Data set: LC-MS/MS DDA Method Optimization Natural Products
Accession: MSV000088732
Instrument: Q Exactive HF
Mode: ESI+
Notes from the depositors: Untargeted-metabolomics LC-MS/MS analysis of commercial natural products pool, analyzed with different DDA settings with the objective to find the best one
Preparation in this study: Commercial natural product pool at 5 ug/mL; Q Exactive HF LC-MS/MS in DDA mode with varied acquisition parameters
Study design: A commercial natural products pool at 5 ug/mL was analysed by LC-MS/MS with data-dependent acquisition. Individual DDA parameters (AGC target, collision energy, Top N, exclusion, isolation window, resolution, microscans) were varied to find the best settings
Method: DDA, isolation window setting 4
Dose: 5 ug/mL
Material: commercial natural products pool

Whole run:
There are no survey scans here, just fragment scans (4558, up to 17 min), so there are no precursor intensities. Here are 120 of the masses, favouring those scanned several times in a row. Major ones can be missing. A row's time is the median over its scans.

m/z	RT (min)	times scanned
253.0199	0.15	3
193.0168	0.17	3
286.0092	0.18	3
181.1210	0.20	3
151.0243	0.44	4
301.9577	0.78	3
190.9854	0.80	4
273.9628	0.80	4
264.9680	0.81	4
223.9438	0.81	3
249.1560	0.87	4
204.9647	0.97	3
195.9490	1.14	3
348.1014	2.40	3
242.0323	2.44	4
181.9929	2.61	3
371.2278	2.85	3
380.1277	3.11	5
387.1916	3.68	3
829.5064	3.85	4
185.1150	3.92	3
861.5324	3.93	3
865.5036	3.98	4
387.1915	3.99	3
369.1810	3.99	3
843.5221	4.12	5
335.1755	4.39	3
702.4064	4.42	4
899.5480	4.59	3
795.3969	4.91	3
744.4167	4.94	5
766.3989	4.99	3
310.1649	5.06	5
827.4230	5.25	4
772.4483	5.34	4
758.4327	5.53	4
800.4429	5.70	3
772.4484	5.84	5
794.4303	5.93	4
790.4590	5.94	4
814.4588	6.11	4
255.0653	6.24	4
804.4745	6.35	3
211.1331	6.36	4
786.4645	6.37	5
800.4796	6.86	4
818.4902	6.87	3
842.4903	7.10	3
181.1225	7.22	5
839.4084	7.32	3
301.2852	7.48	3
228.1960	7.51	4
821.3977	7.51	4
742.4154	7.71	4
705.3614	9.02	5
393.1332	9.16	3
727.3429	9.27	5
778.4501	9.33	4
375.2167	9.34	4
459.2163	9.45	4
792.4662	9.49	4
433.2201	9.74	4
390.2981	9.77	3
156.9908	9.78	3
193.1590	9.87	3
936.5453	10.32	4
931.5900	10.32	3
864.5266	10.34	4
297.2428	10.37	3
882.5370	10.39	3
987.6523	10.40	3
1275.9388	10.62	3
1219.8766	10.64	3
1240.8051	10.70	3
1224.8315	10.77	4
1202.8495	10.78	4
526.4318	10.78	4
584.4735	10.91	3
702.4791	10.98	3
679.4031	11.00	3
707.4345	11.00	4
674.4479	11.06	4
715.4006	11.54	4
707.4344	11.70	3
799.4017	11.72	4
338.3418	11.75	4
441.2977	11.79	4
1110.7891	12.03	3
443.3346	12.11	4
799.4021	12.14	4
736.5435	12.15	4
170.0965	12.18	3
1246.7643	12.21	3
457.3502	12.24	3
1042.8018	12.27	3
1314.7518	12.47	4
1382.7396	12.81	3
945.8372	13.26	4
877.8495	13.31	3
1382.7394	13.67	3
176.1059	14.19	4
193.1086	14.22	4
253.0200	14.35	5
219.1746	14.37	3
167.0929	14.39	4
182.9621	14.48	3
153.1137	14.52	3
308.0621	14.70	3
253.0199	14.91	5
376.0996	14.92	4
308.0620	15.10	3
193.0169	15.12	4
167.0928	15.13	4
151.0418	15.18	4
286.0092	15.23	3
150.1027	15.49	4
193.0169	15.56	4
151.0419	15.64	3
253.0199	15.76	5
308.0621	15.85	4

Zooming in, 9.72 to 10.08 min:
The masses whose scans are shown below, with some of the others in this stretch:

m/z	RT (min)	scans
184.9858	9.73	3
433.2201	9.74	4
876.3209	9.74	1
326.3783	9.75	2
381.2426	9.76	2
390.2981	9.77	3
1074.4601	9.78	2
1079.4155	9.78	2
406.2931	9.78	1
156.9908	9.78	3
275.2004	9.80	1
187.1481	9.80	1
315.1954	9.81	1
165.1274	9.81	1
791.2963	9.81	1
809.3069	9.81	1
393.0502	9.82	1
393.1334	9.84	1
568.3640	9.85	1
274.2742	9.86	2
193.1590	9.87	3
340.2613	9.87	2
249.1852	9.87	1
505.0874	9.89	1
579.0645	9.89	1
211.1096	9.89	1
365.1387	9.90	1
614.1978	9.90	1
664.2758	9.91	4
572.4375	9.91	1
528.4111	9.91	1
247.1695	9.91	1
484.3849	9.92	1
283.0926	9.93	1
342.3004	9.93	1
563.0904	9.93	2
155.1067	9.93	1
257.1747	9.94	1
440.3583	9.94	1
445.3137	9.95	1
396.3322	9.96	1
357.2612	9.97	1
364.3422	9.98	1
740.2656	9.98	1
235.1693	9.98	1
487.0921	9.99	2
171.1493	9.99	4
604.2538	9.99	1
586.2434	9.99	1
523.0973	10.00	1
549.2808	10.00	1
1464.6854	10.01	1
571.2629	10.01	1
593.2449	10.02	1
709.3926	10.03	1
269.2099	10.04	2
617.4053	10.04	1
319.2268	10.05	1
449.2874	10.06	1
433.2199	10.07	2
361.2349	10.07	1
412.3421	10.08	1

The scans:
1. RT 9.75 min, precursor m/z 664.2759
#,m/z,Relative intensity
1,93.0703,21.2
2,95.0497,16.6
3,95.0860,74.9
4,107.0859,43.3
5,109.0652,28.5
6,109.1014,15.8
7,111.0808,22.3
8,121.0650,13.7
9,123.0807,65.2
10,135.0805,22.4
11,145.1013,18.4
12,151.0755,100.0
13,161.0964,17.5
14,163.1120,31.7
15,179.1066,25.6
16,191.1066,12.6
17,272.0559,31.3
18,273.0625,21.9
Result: Ion formula C36H42NO11+; adduct and structure open. Confidence 0.93.
Peaks: 93.0703: C7H9+; 95.0497: C6H7O+; 95.0860: C7H11+; 107.0859: C8H11+; 109.0652: C7H9O+; 109.1014: C8H13+; 111.0808: C7H11O+; 121.0650: C8H9O+; 123.0807: C8H11O+; 135.0805: C9H11O+; 145.1013: C11H13+; 151.0755: C9H11O2+; 161.0964: C11H13O+; 163.1120: C11H15O+; 179.1066: C11H15O2+; 191.1066: C12H15O2+; 272.0559: C14H10NO5+

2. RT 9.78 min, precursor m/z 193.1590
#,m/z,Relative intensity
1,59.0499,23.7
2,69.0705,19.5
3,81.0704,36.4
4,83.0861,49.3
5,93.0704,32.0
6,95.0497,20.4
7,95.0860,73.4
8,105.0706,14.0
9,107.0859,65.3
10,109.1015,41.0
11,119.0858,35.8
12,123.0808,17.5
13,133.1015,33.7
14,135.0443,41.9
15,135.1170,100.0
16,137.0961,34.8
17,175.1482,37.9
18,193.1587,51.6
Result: Ion C13H21O+, likely [M+H]+ of C13H20O; structure open. Confidence 0.79.
Peaks: 59.0499: C3H7O+ loss of C10H14; 69.0705: C5H9+ loss of C8H12O; 81.0704: C6H9+ loss of C7H12O; 83.0861: C6H11+ loss of C7H10O; 93.0704: C7H9+ loss of C6H12O; 95.0497: C6H7O+ loss of C7H14; 95.0860: C7H11+ loss of C6H10O; 105.0706: C8H9+ loss of C5H12O; 107.0859: C8H11+ loss of C5H10O; 109.1015: C8H13+ loss of C5H8O; 119.0858: C9H11+ loss of C4H10O; 123.0808: C8H11O+ loss of C5H10; 133.1015: C10H13+ loss of C3H8O; 135.1170: C10H15+ loss of C3H6O; 137.0961: C9H13O+ loss of C4H8; 175.1482: C13H19+ loss of H2O; 193.1587: precursor
Candidates for C13H20O [M+H]+, with the chance of each: beta-ionone, CC(=O)C=CC1=C(C)CCCC1(C)C, p=0.29; 2-methyl-3-(2,6,6-trimethylcyclohex-2-en-1-yl)prop-2-enal, CC(C=O)=CC1C(C)=CCCC1(C)C, p=0.04; 3a,6-dimethyl-6a-propan-2-yl-3,4-dihydro-1H-pentalen-2-one, CC1=CCC2(C)CC(=O)CC12C(C)C, p=0.04; CC(C)=C1CCC2(C)CC(=O)CC12C, p=0.03; something else, p=0.60

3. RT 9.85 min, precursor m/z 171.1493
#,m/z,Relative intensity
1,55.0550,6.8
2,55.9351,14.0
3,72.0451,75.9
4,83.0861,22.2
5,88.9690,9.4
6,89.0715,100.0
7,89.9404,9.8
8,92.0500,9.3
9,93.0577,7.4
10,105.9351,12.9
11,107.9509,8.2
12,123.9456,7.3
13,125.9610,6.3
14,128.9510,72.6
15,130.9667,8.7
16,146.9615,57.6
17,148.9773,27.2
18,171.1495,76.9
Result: Ion C9H19N2O+, likely [M+H]+ of C9H18N2O; structure open. Confidence 0.94.
Peaks: 55.0550: C4H7+ loss of C5H12N2O; 72.0451: C3H6NO+ loss of C6H13N; 83.0861: C6H11+ loss of C3H8N2O; 89.0715: C3H9N2O+ loss of C6H10; 92.0500: C6H6N+; 171.1495: precursor

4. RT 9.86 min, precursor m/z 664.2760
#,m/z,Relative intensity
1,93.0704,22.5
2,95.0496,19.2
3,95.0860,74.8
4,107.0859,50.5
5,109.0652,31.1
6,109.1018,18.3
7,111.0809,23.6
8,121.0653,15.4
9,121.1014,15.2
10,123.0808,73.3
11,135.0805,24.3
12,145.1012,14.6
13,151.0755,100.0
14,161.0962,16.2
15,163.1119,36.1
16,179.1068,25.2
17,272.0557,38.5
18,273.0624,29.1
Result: Ion formula C36H42NO11+; adduct and structure open. Confidence 0.93.
Peaks: 93.0704: C7H9+; 95.0496: C6H7O+; 95.0860: C7H11+; 107.0859: C8H11+; 109.0652: C7H9O+; 109.1018: C8H13+; 111.0809: C7H11O+; 121.0653: C8H9O+; 121.1014: C9H13+; 123.0808: C8H11O+; 135.0805: C9H11O+; 145.1012: C11H13+; 151.0755: C9H11O2+; 161.0962: C11H13O+; 163.1119: C11H15O+; 179.1068: C11H15O2+; 272.0557: C14H10NO5+

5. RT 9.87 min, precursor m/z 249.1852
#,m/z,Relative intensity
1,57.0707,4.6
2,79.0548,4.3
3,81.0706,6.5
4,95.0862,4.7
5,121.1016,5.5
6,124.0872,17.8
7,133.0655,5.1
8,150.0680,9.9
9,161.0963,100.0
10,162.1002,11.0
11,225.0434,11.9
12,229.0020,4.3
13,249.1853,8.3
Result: Ion C16H25O2+, likely [M+H]+ of C16H24O2; structure open. Confidence 0.75.
Peaks: 57.0707: C4H9+ loss of C12H16O2; 79.0548: C6H7+ loss of C10H18O2; 81.0706: C6H9+ loss of C10H16O2; 95.0862: C7H11+ loss of C9H14O2; 121.1016: C9H13+ loss of C7H12O2; 133.0655: C9H9O+ loss of C7H16O; 161.0963: C11H13O+ loss of C5H12O; 249.1853: precursor

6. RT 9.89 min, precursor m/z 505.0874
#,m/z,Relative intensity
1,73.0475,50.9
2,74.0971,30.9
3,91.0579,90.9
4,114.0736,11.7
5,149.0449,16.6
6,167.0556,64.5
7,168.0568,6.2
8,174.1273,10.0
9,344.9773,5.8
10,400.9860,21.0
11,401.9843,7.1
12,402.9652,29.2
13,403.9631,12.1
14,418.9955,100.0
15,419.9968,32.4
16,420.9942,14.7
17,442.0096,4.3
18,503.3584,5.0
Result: Likely siloxane background ion. Confidence 0.95.

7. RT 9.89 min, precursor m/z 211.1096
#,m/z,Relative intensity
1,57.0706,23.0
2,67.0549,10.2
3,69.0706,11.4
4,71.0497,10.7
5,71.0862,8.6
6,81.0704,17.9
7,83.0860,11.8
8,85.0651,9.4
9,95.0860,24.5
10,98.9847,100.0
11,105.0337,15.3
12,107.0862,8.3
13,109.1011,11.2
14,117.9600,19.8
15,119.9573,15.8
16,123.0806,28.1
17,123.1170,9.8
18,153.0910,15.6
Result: Ion formula probably C8H20O4P+. Confidence 0.73.
Peaks: 57.0706: C4H9+ loss of C4H11O4P; 67.0549: C5H7+; 69.0706: C5H9+; 71.0497: C4H7O+; 71.0862: C5H11+ loss of C3H9O4P; 81.0704: C6H9+; 83.0860: C6H11+; 85.0651: C5H9O+; 95.0860: C7H11+; 98.9847: H4O4P+ loss of C8H16; 107.0862: C8H11+; 109.1011: C8H13+; 123.0806: C8H11O+

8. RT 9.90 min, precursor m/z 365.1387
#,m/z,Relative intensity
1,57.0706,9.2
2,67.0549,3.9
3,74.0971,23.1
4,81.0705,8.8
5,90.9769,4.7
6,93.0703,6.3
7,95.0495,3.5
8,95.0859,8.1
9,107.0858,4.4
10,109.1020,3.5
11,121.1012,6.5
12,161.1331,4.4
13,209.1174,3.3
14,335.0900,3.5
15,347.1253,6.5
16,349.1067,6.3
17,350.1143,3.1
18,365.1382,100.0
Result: Ion formula C22H21O5+; adduct and structure open. A better scan would help confirm this. Confidence 0.97.
Peaks: 57.0706: C4H9+; 67.0549: C5H7+; 81.0705: C6H9+; 93.0703: C7H9+; 95.0495: C6H7O+; 95.0859: C7H11+; 107.0858: C8H11+; 109.1020: C8H13+; 121.1012: C9H13+; 349.1067: C21H17O5+ loss of CH4; 365.1382: precursor

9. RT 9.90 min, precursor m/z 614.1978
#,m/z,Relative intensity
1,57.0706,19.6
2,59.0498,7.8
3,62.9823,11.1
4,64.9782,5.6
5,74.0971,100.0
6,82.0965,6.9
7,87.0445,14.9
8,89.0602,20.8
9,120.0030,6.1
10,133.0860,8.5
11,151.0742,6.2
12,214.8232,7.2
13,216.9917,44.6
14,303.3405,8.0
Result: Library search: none. No formula scored well. Low-mass fragments fit 133.0860 C6H13O3+, 89.0602 C4H9O2+, 87.0445 C4H7O2+.

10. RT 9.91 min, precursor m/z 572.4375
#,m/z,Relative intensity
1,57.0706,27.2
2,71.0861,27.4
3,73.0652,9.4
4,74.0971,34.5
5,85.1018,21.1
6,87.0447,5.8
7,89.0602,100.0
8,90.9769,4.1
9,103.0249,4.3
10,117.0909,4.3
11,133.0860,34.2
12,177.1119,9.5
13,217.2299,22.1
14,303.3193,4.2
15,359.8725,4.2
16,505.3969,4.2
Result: Ion formula C28H62NO10+; adduct and structure open. Confidence 1.00. Class: Organooxygen compounds.
Peaks: 57.0706: C4H9+; 71.0861: C5H11+; 73.0652: C4H9O+; 85.1018: C6H13+; 87.0447: C4H7O2+; 89.0602: C4H9O2+; 117.0909: C6H13O2+; 133.0860: C6H13O3+; 177.1119: C8H17O4+

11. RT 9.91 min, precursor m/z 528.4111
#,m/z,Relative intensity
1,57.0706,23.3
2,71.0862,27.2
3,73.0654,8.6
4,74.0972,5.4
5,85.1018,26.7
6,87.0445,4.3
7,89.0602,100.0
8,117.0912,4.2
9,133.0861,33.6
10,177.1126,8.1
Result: Likely CCCCCCCCCCOCCOCCOCCOCCOCCOCCOCCOCCO or a close isomer (C26H54O9, [M+NH4]+). Confidence 0.71.
Peaks: 57.0706: C4H9+; 71.0862: C5H11+; 73.0654: C4H9O+; 85.1018: C6H13+; 87.0445: C4H7O2+; 89.0602: C4H9O2+; 117.0912: C6H13O2+; 133.0861: C6H13O3+; 177.1126: C8H17O4+

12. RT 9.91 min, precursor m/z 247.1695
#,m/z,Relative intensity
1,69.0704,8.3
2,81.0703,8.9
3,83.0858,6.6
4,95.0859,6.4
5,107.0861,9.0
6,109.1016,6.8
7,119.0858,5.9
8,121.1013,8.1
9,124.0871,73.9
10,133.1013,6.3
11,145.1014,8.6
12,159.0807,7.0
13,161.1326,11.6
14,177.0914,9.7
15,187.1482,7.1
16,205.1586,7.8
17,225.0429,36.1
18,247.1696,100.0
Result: Ion formula probably C16H23O2+.

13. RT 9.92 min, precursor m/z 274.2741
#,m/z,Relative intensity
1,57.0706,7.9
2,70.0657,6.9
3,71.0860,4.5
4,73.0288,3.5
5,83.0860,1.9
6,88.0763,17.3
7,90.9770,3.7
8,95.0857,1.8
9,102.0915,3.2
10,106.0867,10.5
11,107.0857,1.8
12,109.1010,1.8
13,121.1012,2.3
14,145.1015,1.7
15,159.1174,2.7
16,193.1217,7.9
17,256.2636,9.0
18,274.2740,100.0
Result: Ion formula C16H36NO2+; adduct and structure open. Confidence 1.00.
Peaks: 57.0706: C4H9+; 71.0860: C5H11+; 73.0288: C3H5O2+; 83.0860: C6H11+; 95.0857: C7H11+; 107.0857: C8H11+; 109.1010: C8H13+; 121.1012: C9H13+; 256.2636: C16H34NO+ loss of H2O; 274.2740: precursor

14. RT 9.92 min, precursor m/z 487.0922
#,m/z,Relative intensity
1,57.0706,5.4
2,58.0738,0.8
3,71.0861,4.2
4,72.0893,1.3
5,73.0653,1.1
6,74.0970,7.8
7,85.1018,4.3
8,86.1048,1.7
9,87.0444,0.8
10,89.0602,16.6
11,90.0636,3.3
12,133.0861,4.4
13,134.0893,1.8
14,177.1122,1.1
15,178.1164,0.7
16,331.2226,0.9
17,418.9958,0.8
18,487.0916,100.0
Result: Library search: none. No formula scored well. Low-mass fragments fit 133.0861 C6H13O3+, 89.0602 C4H9O2+, 85.1018 C6H13+, 74.0970 C4H12N+, 73.0653 C4H9O+, 71.0861 C5H11+.

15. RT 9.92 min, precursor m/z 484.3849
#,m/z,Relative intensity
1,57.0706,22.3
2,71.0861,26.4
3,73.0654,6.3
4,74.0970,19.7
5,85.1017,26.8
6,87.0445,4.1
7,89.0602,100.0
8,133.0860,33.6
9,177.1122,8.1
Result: Tentatively CCCCCCCCCCOCCOCCOCCOCCOCCOCCOCCO or a related isomer (C24H50O8, [M+NH4]+). Confidence 0.66.
Peaks: 57.0706: C4H9+; 71.0861: C5H11+; 73.0654: C4H9O+; 85.1017: C6H13+; 87.0445: C4H7O2+; 89.0602: C4H9O2+; 133.0860: C6H13O3+; 177.1122: C8H17O4+

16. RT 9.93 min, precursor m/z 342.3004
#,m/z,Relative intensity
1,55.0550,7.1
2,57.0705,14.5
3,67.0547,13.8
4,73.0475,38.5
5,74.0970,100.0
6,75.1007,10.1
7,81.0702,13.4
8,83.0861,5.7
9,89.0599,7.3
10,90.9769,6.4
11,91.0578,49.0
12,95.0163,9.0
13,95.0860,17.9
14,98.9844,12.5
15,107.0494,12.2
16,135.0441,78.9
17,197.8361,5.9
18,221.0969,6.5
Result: Ion formula C20H40NO3+; adduct and structure open. A better scan would help confirm this.

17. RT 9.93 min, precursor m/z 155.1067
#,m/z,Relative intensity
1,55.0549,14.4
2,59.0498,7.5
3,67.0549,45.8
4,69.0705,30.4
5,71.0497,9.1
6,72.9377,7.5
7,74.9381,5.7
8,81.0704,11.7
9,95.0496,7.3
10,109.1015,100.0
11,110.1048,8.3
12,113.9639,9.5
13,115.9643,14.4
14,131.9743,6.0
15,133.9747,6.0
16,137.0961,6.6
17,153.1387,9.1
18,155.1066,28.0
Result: Ion C9H15O2+, likely [M+H]+ of C9H14O2; structure open. Confidence 0.77.
Peaks: 55.0549: C4H7+ loss of C5H8O2; 59.0498: C3H7O+ loss of C6H8O; 67.0549: C5H7+ loss of C4H8O2; 69.0705: C5H9+ loss of C4H6O2; 71.0497: C4H7O+ loss of C5H8O; 81.0704: C6H9+ loss of C3H6O2; 95.0496: C6H7O+ loss of C3H8O; 109.1015: C8H13+ loss of CH2O2; 137.0961: C9H13O+ loss of H2O; 155.1066: precursor

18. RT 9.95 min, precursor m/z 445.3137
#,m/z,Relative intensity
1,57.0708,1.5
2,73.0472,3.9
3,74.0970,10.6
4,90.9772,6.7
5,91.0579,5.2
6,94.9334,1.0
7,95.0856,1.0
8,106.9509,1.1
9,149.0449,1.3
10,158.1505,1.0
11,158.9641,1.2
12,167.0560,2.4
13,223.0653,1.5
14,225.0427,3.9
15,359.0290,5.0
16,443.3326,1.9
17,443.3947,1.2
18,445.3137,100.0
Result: Ion formula C22H46NaO7+; adduct and structure open. Another ion of the same compound would help confirm this.

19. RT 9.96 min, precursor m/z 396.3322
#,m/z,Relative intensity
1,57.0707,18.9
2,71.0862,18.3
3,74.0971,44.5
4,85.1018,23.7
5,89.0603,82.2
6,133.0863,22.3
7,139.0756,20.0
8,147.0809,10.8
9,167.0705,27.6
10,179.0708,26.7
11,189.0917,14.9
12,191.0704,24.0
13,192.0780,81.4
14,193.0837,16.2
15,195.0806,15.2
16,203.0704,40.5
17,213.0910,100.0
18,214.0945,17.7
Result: Ion formula C20H46NO6+; adduct and structure open. A better scan would help confirm this.

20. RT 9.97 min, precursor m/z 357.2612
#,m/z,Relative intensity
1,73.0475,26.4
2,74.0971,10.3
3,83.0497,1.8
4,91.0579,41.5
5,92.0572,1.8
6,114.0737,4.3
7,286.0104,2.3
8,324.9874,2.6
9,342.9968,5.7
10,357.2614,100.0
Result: Ion formula C18H38NaO5+; adduct and structure open. Another ion of the same compound would help confirm this.

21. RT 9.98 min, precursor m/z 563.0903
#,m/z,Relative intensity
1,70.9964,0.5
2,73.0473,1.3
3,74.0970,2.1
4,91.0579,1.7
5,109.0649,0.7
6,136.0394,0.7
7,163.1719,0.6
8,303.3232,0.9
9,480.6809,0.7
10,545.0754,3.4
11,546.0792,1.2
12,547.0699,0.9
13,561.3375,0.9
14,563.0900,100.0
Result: Likely siloxane background ion. A better scan would help confirm this. Confidence 0.93.

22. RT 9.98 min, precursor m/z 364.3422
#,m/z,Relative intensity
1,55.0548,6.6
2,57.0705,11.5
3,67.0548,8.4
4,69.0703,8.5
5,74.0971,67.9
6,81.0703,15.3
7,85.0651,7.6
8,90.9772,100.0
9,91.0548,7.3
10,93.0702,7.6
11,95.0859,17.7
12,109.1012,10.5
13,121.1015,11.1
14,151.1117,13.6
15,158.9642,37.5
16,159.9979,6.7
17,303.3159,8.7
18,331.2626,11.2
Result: Ion formula probably C20H46NO4+. The call may need more than this one scan.

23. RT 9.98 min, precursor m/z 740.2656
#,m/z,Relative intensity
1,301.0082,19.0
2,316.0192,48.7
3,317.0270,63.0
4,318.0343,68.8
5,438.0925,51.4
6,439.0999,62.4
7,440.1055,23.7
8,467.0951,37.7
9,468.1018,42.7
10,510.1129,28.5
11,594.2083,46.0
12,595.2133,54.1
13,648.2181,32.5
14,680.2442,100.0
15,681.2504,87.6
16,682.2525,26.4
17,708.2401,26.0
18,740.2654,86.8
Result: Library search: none. No formula scored well. Losses from the precursor: CH4O to 708.2401, C2H4O2 to 680.2442, C6H10O4 to 594.2083.

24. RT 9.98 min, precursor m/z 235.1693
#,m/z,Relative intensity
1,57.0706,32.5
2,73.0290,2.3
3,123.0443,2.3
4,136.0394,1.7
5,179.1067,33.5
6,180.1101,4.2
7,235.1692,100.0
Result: Tentatively 3,5-Ditert-butyl-4-hydroxybenzaldehyde, CC(C)(C)c1cc(C=O)cc(C(C)(C)C)c1O (C15H22O2, [M+H]+). Confidence 0.58.
Peaks: 57.0706: C4H9+ loss of C11H14O2; 73.0290: C3H5O2+ loss of C12H18; 123.0443: C7H7O2+ loss of C8H16; 179.1067: C11H15O2+ loss of C4H8; 235.1692: precursor
Candidates for C15H22O2 [M+H]+, with the chance of each: 3,5-Ditert-butyl-4-hydroxybenzaldehyde, CC(C)(C)c1cc(C=O)cc(C(C)(C)C)c1O, p=0.58; 3,5-Di-tert-butylsalicylaldehyde, CC(C)(C)c1cc(C=O)c(O)c(C(C)(C)C)c1, p=0.06; something else, p=0.36

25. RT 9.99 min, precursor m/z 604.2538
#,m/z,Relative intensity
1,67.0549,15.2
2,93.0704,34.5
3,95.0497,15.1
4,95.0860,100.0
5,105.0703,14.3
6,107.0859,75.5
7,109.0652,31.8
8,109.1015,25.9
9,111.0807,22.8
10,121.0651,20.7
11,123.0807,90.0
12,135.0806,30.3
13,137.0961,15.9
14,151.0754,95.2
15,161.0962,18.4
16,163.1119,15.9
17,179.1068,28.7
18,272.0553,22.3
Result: Ion formula probably C34H38NO9+. Confidence 0.59.
Peaks: 67.0549: C5H7+; 93.0704: C7H9+; 95.0497: C6H7O+; 95.0860: C7H11+; 105.0703: C8H9+; 107.0859: C8H11+; 109.0652: C7H9O+; 109.1015: C8H13+; 111.0807: C7H11O+; 121.0651: C8H9O+; 123.0807: C8H11O+; 135.0806: C9H11O+; 137.0961: C9H13O+; 151.0754: C9H11O2+; 161.0962: C11H13O+; 163.1119: C11H15O+; 179.1068: C11H15O2+; 272.0553: C14H10NO5+
Candidates for C34H41NO11 [M+H-2H2O]+, with the chance of each: Demethyl-desacetyl-rifamycin S, CC1=CC=CC(C)C(O)C(C)C(O)C(C)C(O)C(C)C(O)C=COC2(C)Oc3c(C)c(O)c4c(c3C2=O)C(=O)C=C(NC1=O)C4=O, p=0.10; something else, p=0.90

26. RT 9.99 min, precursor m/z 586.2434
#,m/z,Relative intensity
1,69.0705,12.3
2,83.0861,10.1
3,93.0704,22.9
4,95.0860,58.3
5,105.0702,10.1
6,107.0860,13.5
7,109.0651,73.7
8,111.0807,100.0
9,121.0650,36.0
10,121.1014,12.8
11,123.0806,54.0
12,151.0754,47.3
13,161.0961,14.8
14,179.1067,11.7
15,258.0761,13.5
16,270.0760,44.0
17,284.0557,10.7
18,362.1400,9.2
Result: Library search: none. Tentative formulas, best first: C34H36NO8+ 0.63. The first would be C34H35NO8 as [M+H]+. Under C34H36NO8+: assigned ions: 362.1400 C22H20NO4+, 284.0557 C15H10NO5+, 270.0760 C15H12NO4+, 258.0761 C14H12NO4+, 179.1067 C11H15O2+, 161.0961 C11H13O+, 151.0754 C9H11O2+, 123.0806 C8H11O+, 121.1014 C9H13+, 121.0650 C8H9O+, 111.0807 C7H11O+, 109.0651 C7H9O+, 107.0860 C8H11+, 105.0702 C8H9+, 95.0860 C7H11+, 93.0704 C7H9+, 83.0861 C6H11+, 69.0705 C5H9+.

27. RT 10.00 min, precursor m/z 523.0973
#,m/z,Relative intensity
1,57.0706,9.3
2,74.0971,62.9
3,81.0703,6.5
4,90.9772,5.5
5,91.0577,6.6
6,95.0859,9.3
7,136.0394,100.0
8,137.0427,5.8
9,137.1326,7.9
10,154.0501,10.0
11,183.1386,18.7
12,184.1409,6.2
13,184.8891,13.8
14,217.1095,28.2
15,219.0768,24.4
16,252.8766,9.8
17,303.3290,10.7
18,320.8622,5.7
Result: Likely siloxane background ion. A better scan would help confirm this. Confidence 0.93.

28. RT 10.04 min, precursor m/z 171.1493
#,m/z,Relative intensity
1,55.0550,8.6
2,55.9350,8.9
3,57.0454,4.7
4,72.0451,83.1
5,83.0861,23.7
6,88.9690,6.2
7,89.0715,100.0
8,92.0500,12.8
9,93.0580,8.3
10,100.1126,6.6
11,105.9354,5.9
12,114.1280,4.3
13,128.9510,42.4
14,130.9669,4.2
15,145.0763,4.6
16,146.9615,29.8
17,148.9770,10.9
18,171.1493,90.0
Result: Ion C9H19N2O+, likely [M+H]+ of C9H18N2O; structure open. Confidence 0.98.
Peaks: 55.0550: C4H7+ loss of C5H12N2O; 57.0454: C2H5N2+ loss of C7H14O; 72.0451: C3H6NO+ loss of C6H13N; 83.0861: C6H11+ loss of C3H8N2O; 89.0715: C3H9N2O+ loss of C6H10; 92.0500: C6H6N+; 100.1126: C6H14N+ loss of C3H5NO; 114.1280: C7H16N+ loss of C2H3NO; 171.1493: precursor

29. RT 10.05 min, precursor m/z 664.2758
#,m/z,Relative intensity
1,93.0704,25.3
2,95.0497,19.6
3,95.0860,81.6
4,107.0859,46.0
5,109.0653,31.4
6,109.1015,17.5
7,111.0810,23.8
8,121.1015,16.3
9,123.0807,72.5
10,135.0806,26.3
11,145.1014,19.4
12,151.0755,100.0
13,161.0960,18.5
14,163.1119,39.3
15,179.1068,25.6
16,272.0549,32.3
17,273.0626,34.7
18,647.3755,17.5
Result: Ion formula C36H42NO11+; adduct and structure open. Confidence 0.93.
Peaks: 93.0704: C7H9+; 95.0497: C6H7O+; 95.0860: C7H11+; 107.0859: C8H11+; 109.0653: C7H9O+; 109.1015: C8H13+; 111.0810: C7H11O+; 121.1015: C9H13+; 123.0807: C8H11O+; 135.0806: C9H11O+; 145.1014: C11H13+; 151.0755: C9H11O2+; 161.0960: C11H13O+; 163.1119: C11H15O+; 179.1068: C11H15O2+; 272.0549: C14H10NO5+; 273.0626: C14H11NO5+•

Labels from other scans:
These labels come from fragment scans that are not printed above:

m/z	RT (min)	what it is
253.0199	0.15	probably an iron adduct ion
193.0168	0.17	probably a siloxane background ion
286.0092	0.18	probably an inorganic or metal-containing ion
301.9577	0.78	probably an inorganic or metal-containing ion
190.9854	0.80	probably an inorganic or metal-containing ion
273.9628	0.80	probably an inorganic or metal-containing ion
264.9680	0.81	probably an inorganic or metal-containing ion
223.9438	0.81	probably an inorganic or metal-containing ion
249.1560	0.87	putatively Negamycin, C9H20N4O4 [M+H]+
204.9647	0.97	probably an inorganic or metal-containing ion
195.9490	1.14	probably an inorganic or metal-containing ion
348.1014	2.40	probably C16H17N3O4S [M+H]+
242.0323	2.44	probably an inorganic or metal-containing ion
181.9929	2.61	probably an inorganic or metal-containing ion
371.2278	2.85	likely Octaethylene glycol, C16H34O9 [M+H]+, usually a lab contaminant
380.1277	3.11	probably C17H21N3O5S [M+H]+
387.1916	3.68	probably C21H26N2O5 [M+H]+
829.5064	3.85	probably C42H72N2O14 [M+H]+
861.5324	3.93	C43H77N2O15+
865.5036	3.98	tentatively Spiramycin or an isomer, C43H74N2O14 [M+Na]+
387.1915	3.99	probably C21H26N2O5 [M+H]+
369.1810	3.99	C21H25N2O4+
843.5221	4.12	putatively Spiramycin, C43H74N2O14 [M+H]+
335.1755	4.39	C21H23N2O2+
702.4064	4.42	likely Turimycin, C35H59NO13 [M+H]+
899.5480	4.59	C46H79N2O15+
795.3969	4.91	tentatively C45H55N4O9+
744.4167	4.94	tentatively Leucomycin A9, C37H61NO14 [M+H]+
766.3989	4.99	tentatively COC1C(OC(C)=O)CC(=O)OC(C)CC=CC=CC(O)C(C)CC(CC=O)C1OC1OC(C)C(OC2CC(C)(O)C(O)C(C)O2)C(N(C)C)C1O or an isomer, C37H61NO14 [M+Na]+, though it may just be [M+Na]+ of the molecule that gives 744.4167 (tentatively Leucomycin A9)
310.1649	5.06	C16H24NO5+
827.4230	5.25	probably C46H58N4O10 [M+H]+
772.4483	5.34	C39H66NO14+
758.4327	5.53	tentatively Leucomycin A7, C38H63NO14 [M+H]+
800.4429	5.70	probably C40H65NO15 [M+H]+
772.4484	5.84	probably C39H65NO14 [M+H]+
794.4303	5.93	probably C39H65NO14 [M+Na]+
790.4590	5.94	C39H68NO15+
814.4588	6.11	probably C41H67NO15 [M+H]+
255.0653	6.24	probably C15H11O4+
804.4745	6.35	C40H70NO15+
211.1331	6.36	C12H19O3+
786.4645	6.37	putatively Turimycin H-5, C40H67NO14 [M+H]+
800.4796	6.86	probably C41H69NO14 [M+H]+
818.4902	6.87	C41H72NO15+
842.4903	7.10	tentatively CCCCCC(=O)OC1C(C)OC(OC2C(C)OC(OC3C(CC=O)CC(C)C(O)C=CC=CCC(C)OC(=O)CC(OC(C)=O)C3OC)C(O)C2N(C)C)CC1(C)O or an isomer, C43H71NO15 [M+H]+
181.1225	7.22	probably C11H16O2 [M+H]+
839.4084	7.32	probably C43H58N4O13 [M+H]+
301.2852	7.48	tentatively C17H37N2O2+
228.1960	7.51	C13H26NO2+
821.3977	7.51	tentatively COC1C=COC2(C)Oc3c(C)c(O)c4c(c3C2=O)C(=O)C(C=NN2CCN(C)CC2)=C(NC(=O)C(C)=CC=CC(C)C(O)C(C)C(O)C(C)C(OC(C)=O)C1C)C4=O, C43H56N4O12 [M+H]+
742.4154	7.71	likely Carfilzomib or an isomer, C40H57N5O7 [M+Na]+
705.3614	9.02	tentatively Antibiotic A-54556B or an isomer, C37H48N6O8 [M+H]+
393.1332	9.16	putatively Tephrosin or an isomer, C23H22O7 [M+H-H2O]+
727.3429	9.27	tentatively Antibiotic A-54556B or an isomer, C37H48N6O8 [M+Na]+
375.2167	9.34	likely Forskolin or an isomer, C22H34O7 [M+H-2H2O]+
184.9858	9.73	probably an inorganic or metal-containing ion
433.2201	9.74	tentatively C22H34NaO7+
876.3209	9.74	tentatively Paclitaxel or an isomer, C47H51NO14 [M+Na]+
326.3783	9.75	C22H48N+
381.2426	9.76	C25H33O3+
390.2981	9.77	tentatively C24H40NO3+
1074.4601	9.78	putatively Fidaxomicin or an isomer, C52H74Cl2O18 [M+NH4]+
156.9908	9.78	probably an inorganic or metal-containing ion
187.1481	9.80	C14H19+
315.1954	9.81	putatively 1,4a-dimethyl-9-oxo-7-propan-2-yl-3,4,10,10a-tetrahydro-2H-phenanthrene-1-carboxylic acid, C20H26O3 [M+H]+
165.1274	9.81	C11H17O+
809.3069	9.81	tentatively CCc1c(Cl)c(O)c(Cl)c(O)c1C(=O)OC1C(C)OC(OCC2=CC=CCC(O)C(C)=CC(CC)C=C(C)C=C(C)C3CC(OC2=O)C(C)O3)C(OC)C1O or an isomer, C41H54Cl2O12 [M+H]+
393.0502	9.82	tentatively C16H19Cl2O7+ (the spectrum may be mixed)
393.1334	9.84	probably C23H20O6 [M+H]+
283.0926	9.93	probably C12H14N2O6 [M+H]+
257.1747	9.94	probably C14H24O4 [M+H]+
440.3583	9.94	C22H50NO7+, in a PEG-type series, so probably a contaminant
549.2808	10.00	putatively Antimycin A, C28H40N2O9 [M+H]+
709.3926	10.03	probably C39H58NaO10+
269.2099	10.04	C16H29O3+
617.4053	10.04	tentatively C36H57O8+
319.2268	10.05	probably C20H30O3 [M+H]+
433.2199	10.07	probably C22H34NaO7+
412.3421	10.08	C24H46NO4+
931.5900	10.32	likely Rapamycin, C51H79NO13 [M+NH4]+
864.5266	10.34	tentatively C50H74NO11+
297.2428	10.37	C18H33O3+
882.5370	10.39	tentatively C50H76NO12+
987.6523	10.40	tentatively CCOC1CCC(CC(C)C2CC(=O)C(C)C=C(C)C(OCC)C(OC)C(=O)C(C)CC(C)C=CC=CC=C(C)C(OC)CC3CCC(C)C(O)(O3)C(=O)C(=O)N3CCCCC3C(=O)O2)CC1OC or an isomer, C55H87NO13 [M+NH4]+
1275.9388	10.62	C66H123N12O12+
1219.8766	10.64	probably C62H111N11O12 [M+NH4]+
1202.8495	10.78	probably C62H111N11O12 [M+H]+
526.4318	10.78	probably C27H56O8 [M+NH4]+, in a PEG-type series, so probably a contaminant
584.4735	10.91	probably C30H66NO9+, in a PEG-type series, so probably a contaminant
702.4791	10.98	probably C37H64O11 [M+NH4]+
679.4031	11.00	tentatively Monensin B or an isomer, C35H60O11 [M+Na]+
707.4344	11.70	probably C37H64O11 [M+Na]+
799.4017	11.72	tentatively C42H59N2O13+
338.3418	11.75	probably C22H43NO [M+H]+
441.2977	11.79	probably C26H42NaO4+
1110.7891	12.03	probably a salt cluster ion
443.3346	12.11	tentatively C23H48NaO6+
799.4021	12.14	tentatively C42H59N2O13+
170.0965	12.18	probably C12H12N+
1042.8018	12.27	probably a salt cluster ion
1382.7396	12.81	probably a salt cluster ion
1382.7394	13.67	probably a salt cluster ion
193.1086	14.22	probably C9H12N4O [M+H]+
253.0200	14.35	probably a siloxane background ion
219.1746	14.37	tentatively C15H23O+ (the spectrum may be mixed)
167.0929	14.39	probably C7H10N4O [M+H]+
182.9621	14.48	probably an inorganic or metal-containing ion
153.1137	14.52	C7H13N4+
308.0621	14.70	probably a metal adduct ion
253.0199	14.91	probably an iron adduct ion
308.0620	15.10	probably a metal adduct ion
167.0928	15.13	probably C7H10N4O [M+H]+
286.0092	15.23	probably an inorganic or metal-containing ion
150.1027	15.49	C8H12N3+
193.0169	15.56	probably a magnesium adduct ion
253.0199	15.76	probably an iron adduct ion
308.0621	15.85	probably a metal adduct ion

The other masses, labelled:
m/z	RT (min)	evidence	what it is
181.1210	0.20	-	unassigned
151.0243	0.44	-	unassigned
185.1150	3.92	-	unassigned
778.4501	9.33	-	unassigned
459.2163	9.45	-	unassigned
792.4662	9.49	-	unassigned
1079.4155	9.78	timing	probably [M+Na]+ of the molecule that gives 1074.4601 (putatively Fidaxomicin or an isomer)
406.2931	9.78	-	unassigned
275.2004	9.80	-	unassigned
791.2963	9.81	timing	probably [M+H-H2O]+ of the molecule that gives 809.3069 (C41H54Cl2O12)
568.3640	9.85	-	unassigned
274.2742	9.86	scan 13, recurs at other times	C16H36NO2+ (perhaps background, or a peak's tail)
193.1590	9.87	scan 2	probably C13H20O [M+H]+
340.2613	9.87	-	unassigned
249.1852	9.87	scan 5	probably C16H24O2 [M+H]+
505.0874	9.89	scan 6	probably a siloxane background ion
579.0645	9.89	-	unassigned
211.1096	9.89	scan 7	tentatively C8H20O4P+
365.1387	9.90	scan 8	probably C22H21O5+
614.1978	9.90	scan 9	unassigned
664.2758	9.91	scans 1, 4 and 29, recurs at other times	C36H42NO11+ (perhaps background, or a peak's tail)
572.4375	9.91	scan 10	C28H62NO10+, in a PEG-type series, so probably a contaminant
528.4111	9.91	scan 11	likely CCCCCCCCCCOCCOCCOCCOCCOCCOCCOCCOCCO or an isomer, C26H54O9 [M+NH4]+, usually a lab contaminant
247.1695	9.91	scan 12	tentatively C16H23O2+
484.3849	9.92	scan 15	tentatively CCCCCCCCCCOCCOCCOCCOCCOCCOCCOCCO or an isomer, C24H50O8 [M+NH4]+, usually a lab contaminant
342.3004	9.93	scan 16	probably C20H40NO3+
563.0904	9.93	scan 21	probably a siloxane background ion
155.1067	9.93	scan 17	probably C9H14O2 [M+H]+
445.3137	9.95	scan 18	probably C22H46NaO7+
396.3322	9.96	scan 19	probably C20H46NO6+, in a PEG-type series, so probably a contaminant
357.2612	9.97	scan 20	probably C18H38NaO5+
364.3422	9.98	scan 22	tentatively C20H46NO4+
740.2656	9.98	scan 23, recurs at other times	unassigned (perhaps background, or a peak's tail)
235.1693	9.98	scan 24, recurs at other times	tentatively 3,5-Ditert-butyl-4-hydroxybenzaldehyde, C15H22O2 [M+H]+, usually a lab contaminant (perhaps background, or a peak's tail)
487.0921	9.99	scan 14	unassigned
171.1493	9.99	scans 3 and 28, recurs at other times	probably C9H18N2O [M+H]+ (perhaps background, or a peak's tail)
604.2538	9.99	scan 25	tentatively C34H38NO9+
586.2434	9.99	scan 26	unassigned
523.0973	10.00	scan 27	probably a siloxane background ion
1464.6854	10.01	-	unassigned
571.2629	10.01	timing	probably [M+Na]+ of the molecule that gives 549.2808 (putatively Antimycin A)
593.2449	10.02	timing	probably [M+2Na-H]+ of the molecule that gives 549.2808 (putatively Antimycin A)
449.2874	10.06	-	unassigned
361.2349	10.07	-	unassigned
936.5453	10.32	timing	probably [M+Na]+ of the molecule that gives 931.5900 (likely Rapamycin)
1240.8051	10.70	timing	probably [M+K]+ of the molecule that gives 1202.8495 (C62H111N11O12)
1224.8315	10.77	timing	probably [M+Na]+ of the molecule that gives 1202.8495 (C62H111N11O12)
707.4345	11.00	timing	probably [M+Na]+ of the molecule that gives 702.4791 (C37H64O11)
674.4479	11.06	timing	probably [M+NH4]+ of the molecule that gives 679.4031 (tentatively Monensin B or an isomer)
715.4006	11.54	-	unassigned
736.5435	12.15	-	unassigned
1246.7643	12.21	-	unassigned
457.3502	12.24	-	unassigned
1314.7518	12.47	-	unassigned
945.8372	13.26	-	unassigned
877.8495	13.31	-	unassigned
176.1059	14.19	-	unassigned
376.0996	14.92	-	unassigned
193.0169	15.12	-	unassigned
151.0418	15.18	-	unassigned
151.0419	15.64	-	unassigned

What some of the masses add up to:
- At 9.78 min, 2 masses probably come from one molecule, putatively Fidaxomicin or an isomer (C52H74Cl2O18): 1074.4601 [M+NH4]+ and 1079.4155 [M+Na]+.
- At 9.81 min, 2 masses probably come from one molecule, tentatively CCc1c(Cl)c(O)c(Cl)c(O)c1C(=O)OC1C(C)OC(OCC2=CC=CCC(O)C(C)=CC(CC)C=C(C)C=C(C)C3CC(OC2=O)C(C)O3)C(OC)C1O or an isomer (C41H54Cl2O12): 809.3069 [M+H]+ and 791.2963 [M+H-H2O]+.
- At 10.00 min, 3 masses probably come from one molecule, putatively Antimycin A (C28H40N2O9): 549.2808 [M+H]+, 571.2629 [M+Na]+ and 593.2449 [M+2Na-H]+.
- At 10.32 min, 2 masses probably come from one molecule, likely Rapamycin (C51H79NO13): 931.5900 [M+NH4]+ and 936.5453 [M+Na]+.
- At 10.78 min, 3 masses probably come from one molecule, C62H111N11O12: 1202.8495 [M+H]+, 1224.8315 [M+Na]+ and 1240.8051 [M+K]+.
- At 10.98 min, 2 masses probably come from one molecule, C37H64O11: 702.4791 [M+NH4]+ and 707.4345 [M+Na]+.
- At 11.00 min, 2 masses probably come from one molecule, tentatively Monensin B or an isomer (C35H60O11): 679.4031 [M+Na]+ and 674.4479 [M+NH4]+.